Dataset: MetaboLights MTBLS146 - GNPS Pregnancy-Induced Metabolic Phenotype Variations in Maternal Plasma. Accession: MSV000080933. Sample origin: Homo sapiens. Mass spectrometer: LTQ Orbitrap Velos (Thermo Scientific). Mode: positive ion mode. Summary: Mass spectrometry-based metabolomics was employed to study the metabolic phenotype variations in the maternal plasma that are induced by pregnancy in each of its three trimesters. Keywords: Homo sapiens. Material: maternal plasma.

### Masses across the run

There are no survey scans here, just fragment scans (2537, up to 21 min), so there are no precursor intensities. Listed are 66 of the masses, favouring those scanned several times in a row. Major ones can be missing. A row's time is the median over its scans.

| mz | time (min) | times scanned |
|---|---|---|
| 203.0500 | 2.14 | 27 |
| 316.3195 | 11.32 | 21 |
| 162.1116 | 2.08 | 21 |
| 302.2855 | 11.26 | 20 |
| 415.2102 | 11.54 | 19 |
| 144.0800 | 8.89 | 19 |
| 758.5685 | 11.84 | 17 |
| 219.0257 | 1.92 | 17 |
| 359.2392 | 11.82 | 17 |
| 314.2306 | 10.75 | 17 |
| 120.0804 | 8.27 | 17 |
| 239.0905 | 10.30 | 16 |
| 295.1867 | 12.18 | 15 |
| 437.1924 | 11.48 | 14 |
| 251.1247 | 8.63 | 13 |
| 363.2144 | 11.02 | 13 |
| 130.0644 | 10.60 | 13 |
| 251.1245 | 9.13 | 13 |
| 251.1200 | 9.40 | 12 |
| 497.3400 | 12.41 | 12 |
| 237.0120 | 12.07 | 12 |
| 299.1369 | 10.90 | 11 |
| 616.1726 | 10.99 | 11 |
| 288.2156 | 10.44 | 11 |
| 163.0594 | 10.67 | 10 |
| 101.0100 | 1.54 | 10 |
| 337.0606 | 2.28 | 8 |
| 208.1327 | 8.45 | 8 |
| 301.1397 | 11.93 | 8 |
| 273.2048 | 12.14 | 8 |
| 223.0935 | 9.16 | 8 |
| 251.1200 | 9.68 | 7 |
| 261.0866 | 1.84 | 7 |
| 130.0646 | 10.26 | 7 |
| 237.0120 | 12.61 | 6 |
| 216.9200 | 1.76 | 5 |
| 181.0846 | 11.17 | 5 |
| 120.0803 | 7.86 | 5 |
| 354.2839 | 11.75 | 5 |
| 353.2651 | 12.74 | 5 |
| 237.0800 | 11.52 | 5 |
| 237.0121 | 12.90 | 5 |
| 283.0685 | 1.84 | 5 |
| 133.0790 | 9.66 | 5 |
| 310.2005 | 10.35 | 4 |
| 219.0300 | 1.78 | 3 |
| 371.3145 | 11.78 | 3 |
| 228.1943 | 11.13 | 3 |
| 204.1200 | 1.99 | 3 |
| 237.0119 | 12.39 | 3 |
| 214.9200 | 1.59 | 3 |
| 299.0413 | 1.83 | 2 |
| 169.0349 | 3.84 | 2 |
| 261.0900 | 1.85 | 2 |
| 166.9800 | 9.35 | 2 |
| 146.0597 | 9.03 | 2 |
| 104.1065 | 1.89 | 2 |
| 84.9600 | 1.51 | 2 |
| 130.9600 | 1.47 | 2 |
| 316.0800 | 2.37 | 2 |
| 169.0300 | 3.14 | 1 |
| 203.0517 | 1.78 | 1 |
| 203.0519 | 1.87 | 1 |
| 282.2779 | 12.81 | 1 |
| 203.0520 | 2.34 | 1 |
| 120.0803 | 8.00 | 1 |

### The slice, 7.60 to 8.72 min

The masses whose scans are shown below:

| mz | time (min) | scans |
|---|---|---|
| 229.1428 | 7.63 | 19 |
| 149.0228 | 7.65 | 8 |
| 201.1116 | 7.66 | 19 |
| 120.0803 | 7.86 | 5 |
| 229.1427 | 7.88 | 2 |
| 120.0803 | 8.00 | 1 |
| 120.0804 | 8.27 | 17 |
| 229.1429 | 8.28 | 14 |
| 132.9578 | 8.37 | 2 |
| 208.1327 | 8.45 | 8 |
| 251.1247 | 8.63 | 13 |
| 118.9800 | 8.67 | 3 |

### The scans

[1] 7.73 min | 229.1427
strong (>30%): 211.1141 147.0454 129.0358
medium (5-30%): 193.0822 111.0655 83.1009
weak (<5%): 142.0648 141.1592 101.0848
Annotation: Best ion formula, uncertain: C12H21O4+. This scan alone may not settle the call. Some main peaks are unassigned, so the spectrum may be mixed.

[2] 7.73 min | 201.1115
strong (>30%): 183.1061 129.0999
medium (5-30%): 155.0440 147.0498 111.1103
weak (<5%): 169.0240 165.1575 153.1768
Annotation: Best ion formula, uncertain: C10H17O4+. This scan alone may not settle the call. Some main peaks are unassigned, so the spectrum may be mixed.

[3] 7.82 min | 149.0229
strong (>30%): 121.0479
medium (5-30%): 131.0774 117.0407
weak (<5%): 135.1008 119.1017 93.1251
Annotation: Best ion formula, uncertain: C8H5O3+. This scan alone may not settle the call. Some main peaks are unassigned, so the spectrum may be mixed.

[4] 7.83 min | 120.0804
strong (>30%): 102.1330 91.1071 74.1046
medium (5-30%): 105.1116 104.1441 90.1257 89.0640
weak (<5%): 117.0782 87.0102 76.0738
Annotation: Best ion formula, uncertain: C8H10N+. This scan alone may not settle the call. Some main peaks are unassigned, so the spectrum may be mixed.

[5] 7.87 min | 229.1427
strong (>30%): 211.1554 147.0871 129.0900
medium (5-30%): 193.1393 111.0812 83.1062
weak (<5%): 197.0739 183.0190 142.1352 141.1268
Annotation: Best ion formula, uncertain: C12H21O4+. This scan alone may not settle the call. Some main peaks are unassigned, so the spectrum may be mixed.

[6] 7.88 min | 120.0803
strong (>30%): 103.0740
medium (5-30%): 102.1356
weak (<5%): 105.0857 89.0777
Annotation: Best ion formula, uncertain: C8H10N+. This scan alone may not settle the call. Some main peaks are unassigned, so the spectrum may be mixed.

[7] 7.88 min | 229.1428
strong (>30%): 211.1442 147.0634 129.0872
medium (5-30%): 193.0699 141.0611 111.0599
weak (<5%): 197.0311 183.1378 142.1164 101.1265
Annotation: Best ion formula, uncertain: C12H21O4+. This scan alone may not settle the call. Some main peaks are unassigned, so the spectrum may be mixed.

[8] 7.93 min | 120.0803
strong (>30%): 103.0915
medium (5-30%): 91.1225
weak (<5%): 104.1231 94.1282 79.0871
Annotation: Best ion formula, uncertain: C8H10N+. This scan alone may not settle the call. Some main peaks are unassigned, so the spectrum may be mixed.

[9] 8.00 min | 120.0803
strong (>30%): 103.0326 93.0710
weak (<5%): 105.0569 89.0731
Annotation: Ion formula C8H10N+; adduct and structure open. This scan alone may not settle the call. Estimated probability 0.92.
Annotated peaks:
  93.0710 C7H9+ (HCN lost)

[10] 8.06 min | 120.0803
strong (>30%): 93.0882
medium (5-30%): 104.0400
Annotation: Best ion formula, uncertain: C8H10N+. This scan alone may not settle the call. Some main peaks are unassigned, so the spectrum may be mixed.

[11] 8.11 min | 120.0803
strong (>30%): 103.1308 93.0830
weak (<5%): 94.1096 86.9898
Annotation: Ion formula C8H10N+; adduct and structure open. This scan alone may not settle the call. Some main peaks are unassigned, so the spectrum may be mixed.

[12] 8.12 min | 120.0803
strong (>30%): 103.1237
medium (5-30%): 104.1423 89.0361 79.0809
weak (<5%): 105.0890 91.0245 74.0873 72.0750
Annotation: Best ion formula, uncertain: C8H10N+. This scan alone may not settle the call. Some main peaks are unassigned, so the spectrum may be mixed.

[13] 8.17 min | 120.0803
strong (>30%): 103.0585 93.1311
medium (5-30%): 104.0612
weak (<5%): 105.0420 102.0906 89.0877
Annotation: Best ion formula, uncertain: C8H10N+. This scan alone may not settle the call. Some main peaks are unassigned, so the spectrum may be mixed.

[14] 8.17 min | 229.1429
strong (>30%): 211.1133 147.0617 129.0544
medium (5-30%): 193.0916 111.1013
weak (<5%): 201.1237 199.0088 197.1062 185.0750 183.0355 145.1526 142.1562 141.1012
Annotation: Ion formula C12H21O4+; adduct and structure open. This scan alone may not settle the call. Some main peaks are unassigned, so the spectrum may be mixed.

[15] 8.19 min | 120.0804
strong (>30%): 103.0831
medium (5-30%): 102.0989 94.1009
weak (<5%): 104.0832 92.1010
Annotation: Best ion formula, uncertain: C8H10N+. This scan alone may not settle the call. Some main peaks are unassigned, so the spectrum may be mixed.

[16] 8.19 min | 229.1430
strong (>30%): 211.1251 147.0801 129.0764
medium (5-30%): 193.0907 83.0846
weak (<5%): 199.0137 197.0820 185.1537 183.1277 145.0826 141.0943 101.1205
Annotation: Best ion formula, uncertain: C12H21O4+. This scan alone may not settle the call. Some main peaks are unassigned, so the spectrum may be mixed.

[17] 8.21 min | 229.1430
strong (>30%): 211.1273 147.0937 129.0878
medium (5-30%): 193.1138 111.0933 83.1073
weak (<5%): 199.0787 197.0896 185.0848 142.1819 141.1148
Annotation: Best ion formula, uncertain: C12H21O4+. This scan alone may not settle the call. Some main peaks are unassigned, so the spectrum may be mixed.

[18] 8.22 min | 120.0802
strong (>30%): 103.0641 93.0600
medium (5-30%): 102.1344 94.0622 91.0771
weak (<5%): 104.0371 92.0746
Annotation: Best ion formula, uncertain: C8H10N+. This scan alone may not settle the call. Some main peaks are unassigned, so the spectrum may be mixed.

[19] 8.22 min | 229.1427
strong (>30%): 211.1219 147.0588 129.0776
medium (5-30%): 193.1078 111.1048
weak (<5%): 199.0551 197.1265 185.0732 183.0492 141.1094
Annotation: Best ion formula, uncertain: C12H21O4+. This scan alone may not settle the call. Some main peaks are unassigned, so the spectrum may be mixed.

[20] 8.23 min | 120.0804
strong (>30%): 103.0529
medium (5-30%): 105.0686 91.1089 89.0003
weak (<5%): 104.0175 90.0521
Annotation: Best ion formula, uncertain: C8H10N+. This scan alone may not settle the call. Estimated probability 0.61.
Annotated peaks:
  103.0529 C8H7+ (NH3 lost)

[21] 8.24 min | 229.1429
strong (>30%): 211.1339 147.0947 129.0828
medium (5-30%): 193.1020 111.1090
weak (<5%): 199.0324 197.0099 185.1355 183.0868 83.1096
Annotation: Best ion formula, uncertain: C12H21O4+. This scan alone may not settle the call. Estimated probability 0.77.
Annotated peaks:
  211.1339 C12H19O3+ (H2O lost)

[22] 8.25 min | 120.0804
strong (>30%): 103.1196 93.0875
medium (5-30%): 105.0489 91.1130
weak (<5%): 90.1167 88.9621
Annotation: Best ion formula, uncertain: C8H10N+. This scan alone may not settle the call. Some main peaks are unassigned, so the spectrum may be mixed.

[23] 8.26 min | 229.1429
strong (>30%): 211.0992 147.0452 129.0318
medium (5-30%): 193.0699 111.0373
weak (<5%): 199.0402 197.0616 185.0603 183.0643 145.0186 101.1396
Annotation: Best ion formula, uncertain: C12H21O4+. This scan alone may not settle the call. Some main peaks are unassigned, so the spectrum may be mixed.

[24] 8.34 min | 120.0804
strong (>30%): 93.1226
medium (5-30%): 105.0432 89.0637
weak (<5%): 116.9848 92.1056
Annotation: Best ion formula, uncertain: C8H10N+. This scan alone may not settle the call. Some main peaks are unassigned, so the spectrum may be mixed.

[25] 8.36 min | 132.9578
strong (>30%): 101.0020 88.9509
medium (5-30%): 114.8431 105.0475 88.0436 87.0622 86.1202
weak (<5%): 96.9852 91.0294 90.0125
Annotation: Reads as inorganic or metal-containing ion. This scan alone may not settle the call. Estimated probability 0.68.

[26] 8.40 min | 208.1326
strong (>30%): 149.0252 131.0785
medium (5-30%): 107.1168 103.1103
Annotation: Best ion formula, uncertain: C12H18NO2+. This scan alone may not settle the call. Some main peaks are unassigned, so the spectrum may be mixed.

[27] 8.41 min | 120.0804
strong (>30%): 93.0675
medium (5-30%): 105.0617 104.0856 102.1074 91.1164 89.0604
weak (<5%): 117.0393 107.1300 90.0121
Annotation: Best ion formula, uncertain: C8H10N+. This scan alone may not settle the call. Some main peaks are unassigned, so the spectrum may be mixed.

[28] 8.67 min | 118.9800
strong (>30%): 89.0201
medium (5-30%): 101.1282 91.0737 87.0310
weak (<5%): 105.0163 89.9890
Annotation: Reads as inorganic or metal-containing ion. This scan alone may not settle the call. Estimated probability 0.78.

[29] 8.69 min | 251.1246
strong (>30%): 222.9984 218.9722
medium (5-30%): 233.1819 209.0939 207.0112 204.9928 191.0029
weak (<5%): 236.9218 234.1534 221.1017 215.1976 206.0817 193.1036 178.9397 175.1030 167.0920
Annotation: Ion formula C12H20NaO4+; adduct and structure open. Another ion of the same compound would help confirm this. Some main peaks are unassigned, so the spectrum may be mixed.

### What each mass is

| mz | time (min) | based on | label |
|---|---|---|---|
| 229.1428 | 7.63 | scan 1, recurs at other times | tentatively C12H21O4+ (the spectrum may be mixed) (perhaps background, or a peak's tail) |
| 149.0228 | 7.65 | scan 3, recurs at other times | tentatively C8H5O3+ (the spectrum may be mixed) (perhaps background, or a peak's tail) |
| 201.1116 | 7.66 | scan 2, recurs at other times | tentatively C10H17O4+ (the spectrum may be mixed) (perhaps background, or a peak's tail) |
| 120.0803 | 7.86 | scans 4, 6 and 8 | tentatively C8H10N+ (the spectrum may be mixed) |
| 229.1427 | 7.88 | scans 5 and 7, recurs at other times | tentatively C12H21O4+ (the spectrum may be mixed) (perhaps background, or a peak's tail) |
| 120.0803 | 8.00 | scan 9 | probably C8H10N+ |
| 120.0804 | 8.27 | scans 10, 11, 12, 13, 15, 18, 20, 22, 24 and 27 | tentatively C8H10N+ (the spectrum may be mixed) |
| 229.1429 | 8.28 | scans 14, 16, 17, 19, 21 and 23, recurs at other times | probably C12H21O4+ (the spectrum may be mixed) (perhaps background, or a peak's tail) |
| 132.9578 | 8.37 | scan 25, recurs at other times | probably an inorganic or metal-containing ion (perhaps background, or a peak's tail) |
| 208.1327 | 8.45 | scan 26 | tentatively C12H18NO2+ (the spectrum may be mixed) |
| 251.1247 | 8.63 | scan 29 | probably C12H20NaO4+ (the spectrum may be mixed) |
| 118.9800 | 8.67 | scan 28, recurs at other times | probably an inorganic or metal-containing ion (perhaps background, or a peak's tail) |